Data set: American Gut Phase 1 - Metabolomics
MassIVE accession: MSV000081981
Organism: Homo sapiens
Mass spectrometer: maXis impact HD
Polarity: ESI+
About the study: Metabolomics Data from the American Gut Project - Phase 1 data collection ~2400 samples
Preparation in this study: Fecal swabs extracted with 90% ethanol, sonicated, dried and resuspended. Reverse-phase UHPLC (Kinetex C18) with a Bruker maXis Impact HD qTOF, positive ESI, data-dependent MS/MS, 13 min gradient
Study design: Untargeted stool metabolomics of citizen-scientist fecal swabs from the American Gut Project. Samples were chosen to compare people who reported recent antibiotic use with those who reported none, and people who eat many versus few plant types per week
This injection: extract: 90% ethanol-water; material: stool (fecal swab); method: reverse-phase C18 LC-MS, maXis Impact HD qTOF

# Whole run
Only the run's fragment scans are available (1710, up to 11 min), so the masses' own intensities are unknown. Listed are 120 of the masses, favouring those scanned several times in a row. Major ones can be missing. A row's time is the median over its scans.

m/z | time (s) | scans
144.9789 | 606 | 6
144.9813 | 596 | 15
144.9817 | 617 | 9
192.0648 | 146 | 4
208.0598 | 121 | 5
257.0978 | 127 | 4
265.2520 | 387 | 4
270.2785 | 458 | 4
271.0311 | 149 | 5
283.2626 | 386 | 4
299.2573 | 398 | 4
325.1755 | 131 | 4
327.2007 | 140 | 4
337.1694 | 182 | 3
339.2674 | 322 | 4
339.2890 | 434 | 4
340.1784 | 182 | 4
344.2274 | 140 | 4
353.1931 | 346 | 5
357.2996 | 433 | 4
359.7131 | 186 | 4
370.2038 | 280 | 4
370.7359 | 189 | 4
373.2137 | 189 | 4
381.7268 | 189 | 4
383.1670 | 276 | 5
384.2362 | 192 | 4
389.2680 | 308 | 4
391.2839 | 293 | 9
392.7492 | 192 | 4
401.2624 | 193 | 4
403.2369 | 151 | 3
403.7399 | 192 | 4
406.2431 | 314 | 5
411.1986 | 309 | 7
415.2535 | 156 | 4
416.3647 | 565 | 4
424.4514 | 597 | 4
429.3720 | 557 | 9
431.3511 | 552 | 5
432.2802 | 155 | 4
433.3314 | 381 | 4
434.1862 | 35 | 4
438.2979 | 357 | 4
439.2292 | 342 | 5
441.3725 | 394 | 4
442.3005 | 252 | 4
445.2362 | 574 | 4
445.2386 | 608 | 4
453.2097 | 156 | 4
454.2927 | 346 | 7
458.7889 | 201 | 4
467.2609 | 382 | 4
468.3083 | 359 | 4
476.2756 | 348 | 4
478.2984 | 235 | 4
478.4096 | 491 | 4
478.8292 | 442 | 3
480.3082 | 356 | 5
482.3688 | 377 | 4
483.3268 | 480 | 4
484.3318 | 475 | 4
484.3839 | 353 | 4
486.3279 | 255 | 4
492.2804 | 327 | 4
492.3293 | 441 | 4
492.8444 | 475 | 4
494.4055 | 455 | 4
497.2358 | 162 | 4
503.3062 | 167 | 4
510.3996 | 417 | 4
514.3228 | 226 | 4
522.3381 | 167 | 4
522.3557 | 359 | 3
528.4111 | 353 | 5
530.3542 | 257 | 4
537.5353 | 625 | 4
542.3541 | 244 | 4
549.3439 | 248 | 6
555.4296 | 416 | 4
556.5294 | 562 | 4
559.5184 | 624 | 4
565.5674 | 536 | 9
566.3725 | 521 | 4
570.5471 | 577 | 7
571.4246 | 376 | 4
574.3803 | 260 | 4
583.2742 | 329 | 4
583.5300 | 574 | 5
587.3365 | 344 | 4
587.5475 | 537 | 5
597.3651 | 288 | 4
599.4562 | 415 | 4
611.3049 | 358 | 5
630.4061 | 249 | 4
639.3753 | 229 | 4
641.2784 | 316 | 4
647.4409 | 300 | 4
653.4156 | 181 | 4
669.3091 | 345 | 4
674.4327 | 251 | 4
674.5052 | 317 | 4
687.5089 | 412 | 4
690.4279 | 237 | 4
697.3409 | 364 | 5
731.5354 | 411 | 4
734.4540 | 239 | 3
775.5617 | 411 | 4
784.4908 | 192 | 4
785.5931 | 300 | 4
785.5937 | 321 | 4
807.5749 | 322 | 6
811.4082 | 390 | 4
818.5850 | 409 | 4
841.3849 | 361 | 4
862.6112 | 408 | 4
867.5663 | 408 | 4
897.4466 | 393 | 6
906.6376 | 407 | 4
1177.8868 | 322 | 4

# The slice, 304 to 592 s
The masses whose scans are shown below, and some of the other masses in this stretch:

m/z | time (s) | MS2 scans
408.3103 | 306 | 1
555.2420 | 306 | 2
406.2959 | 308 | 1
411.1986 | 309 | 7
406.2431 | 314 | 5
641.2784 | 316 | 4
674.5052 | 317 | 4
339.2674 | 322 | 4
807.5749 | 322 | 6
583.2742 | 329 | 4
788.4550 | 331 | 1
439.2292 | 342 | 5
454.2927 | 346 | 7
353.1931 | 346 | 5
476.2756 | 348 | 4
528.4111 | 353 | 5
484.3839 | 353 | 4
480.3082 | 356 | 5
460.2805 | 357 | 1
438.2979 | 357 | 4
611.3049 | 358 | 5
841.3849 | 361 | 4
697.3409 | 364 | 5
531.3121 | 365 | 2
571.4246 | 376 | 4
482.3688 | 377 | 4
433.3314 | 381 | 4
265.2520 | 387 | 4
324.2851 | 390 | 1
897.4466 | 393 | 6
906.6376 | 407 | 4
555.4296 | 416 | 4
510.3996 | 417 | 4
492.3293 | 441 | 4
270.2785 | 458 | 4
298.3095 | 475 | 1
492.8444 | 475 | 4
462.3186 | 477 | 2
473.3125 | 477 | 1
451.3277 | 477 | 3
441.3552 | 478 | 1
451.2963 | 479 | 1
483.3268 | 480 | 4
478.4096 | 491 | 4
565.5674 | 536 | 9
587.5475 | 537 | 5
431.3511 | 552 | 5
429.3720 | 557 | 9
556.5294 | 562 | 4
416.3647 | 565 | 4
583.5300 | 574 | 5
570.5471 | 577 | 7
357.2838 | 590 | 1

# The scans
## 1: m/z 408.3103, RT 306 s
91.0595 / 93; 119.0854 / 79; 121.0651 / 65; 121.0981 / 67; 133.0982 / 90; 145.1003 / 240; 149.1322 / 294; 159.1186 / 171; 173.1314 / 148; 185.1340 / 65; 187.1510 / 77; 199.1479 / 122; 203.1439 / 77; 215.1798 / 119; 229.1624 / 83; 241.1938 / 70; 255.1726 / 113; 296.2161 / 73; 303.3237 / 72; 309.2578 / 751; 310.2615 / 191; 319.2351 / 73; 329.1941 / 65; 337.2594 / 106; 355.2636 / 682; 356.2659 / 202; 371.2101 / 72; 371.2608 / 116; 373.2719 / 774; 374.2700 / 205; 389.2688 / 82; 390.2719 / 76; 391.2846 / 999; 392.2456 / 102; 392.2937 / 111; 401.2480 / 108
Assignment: The ion is C24H42NO4+. Class: Steroids and steroid derivatives.
Assigned peaks:
  119.0854: C9H11+
  121.0651: C8H9O+
  145.1003: C11H13+
  149.1322: C11H17+
  173.1314: C13H17+
  199.1479: C15H19+
  203.1439: C14H19O+
  215.1798: C16H23+
  309.2578: C23H33+
  337.2594: C20H35NO3+•
  355.2636: C24H35O2+ (2 H2O + NH3 lost)
  373.2719: C24H37O3+ (H2O + NH3 lost)
  374.2700: C23H36NO3+
  391.2846: C24H39O4+ (NH3 lost)
  392.2937: C24H40O4+•

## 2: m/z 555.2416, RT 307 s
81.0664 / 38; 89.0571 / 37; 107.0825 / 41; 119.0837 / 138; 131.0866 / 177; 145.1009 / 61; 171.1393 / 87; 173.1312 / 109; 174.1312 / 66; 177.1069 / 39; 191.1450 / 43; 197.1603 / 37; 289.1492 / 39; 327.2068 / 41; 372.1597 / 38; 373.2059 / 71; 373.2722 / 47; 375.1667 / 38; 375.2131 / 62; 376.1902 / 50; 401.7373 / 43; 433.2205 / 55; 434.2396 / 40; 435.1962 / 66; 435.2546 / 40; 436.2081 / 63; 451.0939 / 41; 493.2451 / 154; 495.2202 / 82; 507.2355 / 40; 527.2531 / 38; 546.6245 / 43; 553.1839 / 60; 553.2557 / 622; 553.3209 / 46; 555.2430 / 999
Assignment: Ion formula probably C25H40NaO12+. A better scan would help confirm this.

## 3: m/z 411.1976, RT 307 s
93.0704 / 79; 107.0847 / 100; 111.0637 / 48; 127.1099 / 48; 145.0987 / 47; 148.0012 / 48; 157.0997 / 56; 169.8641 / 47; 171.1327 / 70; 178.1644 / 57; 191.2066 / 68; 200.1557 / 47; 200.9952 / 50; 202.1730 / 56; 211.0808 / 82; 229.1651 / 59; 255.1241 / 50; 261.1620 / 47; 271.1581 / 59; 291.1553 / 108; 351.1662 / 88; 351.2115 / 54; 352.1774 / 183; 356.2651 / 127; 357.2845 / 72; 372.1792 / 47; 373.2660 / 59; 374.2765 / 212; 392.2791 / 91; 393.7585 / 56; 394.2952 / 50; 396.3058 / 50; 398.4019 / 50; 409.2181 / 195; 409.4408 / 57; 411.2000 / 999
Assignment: Ion formula probably C19H32NaO8+. A better scan would help confirm this.

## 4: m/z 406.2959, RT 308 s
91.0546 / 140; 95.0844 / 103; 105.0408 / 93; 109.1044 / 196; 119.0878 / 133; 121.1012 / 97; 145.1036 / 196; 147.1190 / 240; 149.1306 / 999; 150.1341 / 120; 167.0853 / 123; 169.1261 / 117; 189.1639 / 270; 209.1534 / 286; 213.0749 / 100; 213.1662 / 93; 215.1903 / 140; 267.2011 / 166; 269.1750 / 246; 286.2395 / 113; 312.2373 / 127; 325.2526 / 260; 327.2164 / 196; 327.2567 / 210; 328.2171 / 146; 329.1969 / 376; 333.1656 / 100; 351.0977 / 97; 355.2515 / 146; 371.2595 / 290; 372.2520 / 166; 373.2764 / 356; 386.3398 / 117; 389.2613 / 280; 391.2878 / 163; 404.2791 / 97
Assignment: Ion formula probably C24H40NO4+. Much of the strong signal is not assigned to this ion.

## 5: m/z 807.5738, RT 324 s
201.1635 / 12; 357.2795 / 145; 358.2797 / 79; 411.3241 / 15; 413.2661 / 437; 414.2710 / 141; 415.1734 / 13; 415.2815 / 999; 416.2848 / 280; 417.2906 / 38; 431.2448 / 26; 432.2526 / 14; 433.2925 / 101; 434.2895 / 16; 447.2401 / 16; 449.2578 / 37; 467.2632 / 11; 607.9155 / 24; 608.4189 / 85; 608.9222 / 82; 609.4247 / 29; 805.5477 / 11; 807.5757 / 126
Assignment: The ion is C48H80NaO8+. Class: Steroids and steroid derivatives.
Assigned peaks:
  357.2795: C24H37O2+
  807.5757: precursor

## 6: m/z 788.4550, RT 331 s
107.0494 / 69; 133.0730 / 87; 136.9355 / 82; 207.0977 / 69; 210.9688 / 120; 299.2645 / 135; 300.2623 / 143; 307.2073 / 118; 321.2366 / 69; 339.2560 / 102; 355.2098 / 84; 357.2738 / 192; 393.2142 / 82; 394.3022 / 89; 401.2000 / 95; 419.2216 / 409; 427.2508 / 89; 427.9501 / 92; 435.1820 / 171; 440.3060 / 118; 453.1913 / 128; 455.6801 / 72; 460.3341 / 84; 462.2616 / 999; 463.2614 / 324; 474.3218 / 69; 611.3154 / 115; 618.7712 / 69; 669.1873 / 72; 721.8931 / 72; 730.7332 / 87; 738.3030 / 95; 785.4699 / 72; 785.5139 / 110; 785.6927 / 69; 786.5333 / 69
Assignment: Small ions: 107.0494 C7H7O+.

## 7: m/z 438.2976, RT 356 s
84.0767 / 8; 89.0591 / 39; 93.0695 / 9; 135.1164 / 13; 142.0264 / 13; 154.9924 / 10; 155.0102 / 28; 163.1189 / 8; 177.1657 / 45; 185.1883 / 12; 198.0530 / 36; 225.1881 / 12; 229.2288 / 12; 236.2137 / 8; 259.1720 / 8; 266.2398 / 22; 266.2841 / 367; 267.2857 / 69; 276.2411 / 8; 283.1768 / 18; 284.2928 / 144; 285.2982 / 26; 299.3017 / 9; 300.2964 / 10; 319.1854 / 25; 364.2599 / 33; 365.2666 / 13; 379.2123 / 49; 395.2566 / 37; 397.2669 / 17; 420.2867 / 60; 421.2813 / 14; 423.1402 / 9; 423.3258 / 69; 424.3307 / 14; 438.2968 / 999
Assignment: C21H45NO6P+; most likely C21H44NO6P as [M+H]+. No structure assigned. Class: Glycerophospholipids.
Assigned peaks:
  155.0102: C3H8O5P+
  198.0530: C5H13NO5P+
  266.2841: C18H36N+
  284.2928: C18H38NO+
  364.2599: C18H39NO4P+ (C3H6O2 lost)
  395.2566: C19H40O6P+ (C2H5N lost)
  420.2867: C21H43NO5P+ (H2O lost)
  438.2968: precursor

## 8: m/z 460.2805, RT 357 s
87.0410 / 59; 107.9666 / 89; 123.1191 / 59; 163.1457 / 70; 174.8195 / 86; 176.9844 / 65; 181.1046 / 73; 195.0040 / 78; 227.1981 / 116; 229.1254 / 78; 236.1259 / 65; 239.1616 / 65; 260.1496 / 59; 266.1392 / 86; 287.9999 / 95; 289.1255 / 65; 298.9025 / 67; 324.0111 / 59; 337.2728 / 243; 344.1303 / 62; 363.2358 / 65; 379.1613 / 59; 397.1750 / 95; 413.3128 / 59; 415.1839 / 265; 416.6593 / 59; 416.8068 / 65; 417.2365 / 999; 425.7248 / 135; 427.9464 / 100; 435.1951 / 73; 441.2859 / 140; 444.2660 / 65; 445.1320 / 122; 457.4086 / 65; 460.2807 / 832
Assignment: Comes out with scan 7, and together they fit one molecule, C21H44NO6P, as [M+H]+ there and [M+Na]+ here. A weak lead: LPE O-16:1, C21H44NO6P, [M+Na]+.
Assigned peaks:
  239.1616: C12H24NaO3+
  417.2365: C19H39NaO6P+ (C2H5N lost)
  460.2807: precursor

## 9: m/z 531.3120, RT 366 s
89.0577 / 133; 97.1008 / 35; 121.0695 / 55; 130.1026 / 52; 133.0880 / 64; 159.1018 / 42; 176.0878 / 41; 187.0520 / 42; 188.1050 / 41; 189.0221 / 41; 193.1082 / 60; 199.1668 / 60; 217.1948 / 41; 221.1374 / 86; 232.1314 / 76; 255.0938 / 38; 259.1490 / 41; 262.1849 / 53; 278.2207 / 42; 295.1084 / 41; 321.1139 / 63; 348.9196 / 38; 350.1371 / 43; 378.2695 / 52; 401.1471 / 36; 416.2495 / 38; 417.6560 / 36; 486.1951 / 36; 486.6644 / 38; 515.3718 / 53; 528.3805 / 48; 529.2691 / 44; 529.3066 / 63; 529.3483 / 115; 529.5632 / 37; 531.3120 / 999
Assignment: Small ions: 159.1018 C8H15O3+, 97.1008 C7H13+.

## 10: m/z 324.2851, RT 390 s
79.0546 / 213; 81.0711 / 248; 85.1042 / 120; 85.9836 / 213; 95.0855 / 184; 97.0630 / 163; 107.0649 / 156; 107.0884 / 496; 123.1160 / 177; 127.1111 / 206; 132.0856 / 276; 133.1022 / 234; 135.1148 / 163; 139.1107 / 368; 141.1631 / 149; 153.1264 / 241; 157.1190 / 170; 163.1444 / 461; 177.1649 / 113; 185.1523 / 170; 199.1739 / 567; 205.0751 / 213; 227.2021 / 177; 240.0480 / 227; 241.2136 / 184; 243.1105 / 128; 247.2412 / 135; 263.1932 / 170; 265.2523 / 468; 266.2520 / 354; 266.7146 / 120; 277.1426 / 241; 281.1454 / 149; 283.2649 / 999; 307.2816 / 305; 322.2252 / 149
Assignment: Small ions: 141.1631 C10H21+, 123.1160 C9H15+, 95.0855 C7H11+, 79.0546 C6H7+.

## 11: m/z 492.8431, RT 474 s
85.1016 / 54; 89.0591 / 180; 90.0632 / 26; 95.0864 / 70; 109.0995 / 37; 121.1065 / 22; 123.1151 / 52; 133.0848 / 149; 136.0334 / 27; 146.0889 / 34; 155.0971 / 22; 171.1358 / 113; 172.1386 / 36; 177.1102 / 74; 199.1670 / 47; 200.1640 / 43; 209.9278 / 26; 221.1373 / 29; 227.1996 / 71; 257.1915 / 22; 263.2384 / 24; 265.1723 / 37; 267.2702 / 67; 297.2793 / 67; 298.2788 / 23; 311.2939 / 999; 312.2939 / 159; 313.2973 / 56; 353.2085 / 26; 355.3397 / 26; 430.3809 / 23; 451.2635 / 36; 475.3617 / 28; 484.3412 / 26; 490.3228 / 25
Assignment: Small ions: 89.0591 C4H9O2+, 85.1016 C6H13+. Possible markers: 89.0591 (polyethylene glycol unit).

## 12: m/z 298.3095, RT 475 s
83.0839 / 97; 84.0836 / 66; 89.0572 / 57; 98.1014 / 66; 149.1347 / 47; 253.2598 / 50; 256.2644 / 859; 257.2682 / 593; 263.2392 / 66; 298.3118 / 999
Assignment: C19H40NO+; most likely C19H39NO as [M+H]+. No structure assigned. A better scan would help confirm this.
Assigned peaks:
  256.2644: C16H34NO+ (C3H6 lost)
  298.3118: precursor

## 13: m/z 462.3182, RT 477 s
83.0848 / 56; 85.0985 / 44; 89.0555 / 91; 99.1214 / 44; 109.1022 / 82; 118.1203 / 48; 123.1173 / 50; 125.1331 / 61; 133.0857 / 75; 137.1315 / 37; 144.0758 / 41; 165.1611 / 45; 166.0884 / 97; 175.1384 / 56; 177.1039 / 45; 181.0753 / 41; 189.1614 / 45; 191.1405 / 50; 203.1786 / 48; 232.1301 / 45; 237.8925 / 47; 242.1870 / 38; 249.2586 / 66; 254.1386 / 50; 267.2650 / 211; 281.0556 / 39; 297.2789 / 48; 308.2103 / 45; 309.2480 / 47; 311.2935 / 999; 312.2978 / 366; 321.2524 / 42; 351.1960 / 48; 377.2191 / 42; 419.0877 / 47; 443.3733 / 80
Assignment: Ion formula probably C27H44NO5+. A better scan would help confirm this.
Chance of each structure for C27H40O5 [M+NH4]+:
  CC1CCC2(OC1)OC1CC3C4CCC5CC(O)CCC5(C)C4C(=O)C(=O)C3(C)C1C2C, p=13%
  CC1COC2(OC3CC4C5CCC6CC(O)CCC6(C)C5CC(=O)C4(C)C3C2C)C(=O)C1, p=8%
  Nummularogenin, CC1CCC2(OC1)OC1CC3C4CCC5CC(O)C(=O)CC5(C)C4CC(=O)C3(C)C1C2C, p=8%
  CC1COC2(OC3CC4C5CC(=O)C6CC(O)CCC6(C)C5CCC4(C)C3C2C)C(=O)C1, p=7%
  not listed, p=64%
Assigned peaks:
  83.0848: C6H11+
  123.1173: C9H15+
  125.1331: C9H17+
  203.1786: C15H23+
  249.2586: C18H33+
  254.1386: C13H20NO4+
  297.2789: C19H37O2+
  311.2935: C20H39O2+

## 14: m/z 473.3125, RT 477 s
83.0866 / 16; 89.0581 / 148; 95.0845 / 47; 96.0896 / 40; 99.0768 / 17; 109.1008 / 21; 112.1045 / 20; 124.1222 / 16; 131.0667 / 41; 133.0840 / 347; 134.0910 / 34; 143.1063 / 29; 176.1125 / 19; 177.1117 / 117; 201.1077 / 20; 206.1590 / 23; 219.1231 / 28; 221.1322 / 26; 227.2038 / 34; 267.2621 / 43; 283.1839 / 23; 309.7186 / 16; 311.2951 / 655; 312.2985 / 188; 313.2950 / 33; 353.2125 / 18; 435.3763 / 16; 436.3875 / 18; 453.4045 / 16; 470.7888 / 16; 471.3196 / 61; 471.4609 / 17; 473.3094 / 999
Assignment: Ion formula probably C25H45O8+. A better scan would help confirm this.
Assigned peaks:
  95.0845: C7H11+
  143.1063: C8H15O2+
  177.1117: C8H17O4+
  219.1231: C10H19O5+
  221.1322: C17H17+
  311.2951: C20H39O2+
  473.3094: precursor

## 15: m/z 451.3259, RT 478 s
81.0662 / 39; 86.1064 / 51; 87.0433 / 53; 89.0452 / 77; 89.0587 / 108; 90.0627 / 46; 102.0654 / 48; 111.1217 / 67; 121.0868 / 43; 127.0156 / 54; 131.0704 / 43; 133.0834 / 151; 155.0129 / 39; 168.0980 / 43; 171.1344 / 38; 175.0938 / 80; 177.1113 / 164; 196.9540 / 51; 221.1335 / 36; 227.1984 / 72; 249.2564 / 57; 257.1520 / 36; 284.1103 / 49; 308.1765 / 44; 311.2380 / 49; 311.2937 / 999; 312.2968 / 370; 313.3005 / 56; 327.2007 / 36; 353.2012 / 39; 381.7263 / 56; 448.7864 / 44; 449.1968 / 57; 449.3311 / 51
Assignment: Small ions: 89.0587 C4H9O2+, 87.0433 C4H7O2+.

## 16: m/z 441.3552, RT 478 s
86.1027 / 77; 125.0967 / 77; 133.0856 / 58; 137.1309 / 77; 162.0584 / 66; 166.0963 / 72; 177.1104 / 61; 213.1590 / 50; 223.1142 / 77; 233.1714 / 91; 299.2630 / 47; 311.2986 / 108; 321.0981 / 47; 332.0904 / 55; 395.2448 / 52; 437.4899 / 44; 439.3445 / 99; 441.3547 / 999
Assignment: Ion formula probably C26H49O5+. A better scan would help confirm this.

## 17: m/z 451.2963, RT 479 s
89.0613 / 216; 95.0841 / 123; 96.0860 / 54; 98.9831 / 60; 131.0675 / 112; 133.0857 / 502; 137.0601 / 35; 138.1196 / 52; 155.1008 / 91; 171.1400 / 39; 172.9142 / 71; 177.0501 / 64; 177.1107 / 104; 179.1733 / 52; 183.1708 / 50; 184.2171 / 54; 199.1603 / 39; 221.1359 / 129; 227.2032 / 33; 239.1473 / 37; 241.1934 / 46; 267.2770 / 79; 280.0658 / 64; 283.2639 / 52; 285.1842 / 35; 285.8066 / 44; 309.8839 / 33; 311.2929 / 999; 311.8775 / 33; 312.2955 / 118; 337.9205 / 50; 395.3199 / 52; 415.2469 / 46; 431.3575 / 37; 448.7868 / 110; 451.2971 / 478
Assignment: Ion formula probably C26H40N2NaO3+. Another ion of the same compound would help confirm this.

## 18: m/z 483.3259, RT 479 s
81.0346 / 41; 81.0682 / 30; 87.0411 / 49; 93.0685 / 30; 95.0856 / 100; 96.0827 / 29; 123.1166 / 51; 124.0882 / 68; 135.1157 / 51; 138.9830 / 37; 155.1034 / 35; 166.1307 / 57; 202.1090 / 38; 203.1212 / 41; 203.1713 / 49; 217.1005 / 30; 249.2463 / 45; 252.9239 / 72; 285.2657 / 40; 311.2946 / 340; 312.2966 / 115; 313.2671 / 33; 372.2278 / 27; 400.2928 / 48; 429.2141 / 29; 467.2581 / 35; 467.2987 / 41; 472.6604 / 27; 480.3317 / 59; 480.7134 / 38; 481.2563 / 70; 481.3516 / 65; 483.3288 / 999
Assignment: Small ions: 135.1157 C10H15+, 123.1166 C9H15+, 95.0856 C7H11+.

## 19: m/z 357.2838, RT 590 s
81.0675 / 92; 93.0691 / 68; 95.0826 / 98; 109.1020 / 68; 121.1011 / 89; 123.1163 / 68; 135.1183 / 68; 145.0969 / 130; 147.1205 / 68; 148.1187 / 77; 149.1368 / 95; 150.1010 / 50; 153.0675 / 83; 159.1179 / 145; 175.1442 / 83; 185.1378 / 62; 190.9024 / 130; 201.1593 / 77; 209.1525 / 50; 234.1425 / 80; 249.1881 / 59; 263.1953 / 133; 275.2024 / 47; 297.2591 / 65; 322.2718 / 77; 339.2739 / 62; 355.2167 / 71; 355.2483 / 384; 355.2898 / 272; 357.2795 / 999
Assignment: Precursor loses H2O to 339.2739. Small ions: 145.0969 C6H13N2O2+, 123.1163 C9H15+, 121.1011 C9H13+, 109.1020 C8H13+, 93.0691 C7H9+.

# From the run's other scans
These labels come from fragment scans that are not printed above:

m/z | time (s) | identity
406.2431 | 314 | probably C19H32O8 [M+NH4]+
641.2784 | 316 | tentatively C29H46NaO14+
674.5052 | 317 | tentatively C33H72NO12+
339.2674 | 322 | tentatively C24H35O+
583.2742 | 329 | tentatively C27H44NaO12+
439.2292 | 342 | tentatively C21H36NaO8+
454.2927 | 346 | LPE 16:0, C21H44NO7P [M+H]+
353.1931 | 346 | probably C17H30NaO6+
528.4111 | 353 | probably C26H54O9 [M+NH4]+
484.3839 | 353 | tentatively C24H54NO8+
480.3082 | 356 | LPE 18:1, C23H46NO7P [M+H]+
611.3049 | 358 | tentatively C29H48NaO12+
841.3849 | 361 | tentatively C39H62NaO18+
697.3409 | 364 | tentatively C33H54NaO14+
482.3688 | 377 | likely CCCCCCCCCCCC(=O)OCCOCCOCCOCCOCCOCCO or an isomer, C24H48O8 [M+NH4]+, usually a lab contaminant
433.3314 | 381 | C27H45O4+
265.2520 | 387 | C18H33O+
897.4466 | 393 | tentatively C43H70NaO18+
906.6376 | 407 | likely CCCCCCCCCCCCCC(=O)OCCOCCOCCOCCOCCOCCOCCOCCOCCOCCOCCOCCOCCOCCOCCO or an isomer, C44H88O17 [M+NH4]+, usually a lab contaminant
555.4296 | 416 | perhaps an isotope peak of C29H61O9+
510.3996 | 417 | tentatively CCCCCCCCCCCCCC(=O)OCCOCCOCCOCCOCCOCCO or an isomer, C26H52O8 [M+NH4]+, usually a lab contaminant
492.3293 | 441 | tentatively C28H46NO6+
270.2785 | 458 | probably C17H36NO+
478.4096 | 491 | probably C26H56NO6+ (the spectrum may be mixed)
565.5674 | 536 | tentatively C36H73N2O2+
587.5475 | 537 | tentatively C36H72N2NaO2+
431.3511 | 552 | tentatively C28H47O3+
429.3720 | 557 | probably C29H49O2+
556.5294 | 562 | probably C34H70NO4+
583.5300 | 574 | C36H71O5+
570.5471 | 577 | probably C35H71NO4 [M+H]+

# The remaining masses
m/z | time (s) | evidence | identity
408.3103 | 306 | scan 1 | C24H42NO4+
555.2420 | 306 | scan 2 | tentatively C25H40NaO12+
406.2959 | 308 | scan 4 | tentatively C24H40NO4+ (the spectrum may be mixed)
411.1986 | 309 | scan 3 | tentatively C19H32NaO8+
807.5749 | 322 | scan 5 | C48H80NaO8+
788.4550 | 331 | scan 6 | unassigned
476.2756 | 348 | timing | probably [M+Na]+ of the molecule that gives 454.2927 (LPE 16:0)
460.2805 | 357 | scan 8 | tentatively LPE O-16:1, C21H44NO6P [M+Na]+
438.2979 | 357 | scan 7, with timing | probably [M+H]+ of the molecule that gives 460.2805 (tentatively LPE O-16:1)
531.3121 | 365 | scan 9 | unassigned
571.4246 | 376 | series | probably an ethoxylated polymer, one of a series with steps of C2H4O
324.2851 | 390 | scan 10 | unassigned
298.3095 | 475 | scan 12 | probably C19H39NO [M+H]+
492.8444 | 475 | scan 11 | unassigned
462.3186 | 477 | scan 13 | tentatively C27H44NO5+
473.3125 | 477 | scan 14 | tentatively C25H45O8+
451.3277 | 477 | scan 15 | unassigned
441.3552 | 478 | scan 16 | tentatively C26H49O5+
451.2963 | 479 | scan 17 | tentatively C26H40N2NaO3+
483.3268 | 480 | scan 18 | unassigned
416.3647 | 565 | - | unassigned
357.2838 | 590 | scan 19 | unassigned

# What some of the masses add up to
- At 346 s, 2 masses probably come from one molecule, LPE 16:0 (C21H44NO7P): 454.2927 [M+H]+ and 476.2756 [M+Na]+.
- At 357 s, 2 masses probably come from one molecule, tentatively LPE O-16:1 (C21H44NO6P): 460.2805 [M+Na]+ and 438.2979 [M+H]+.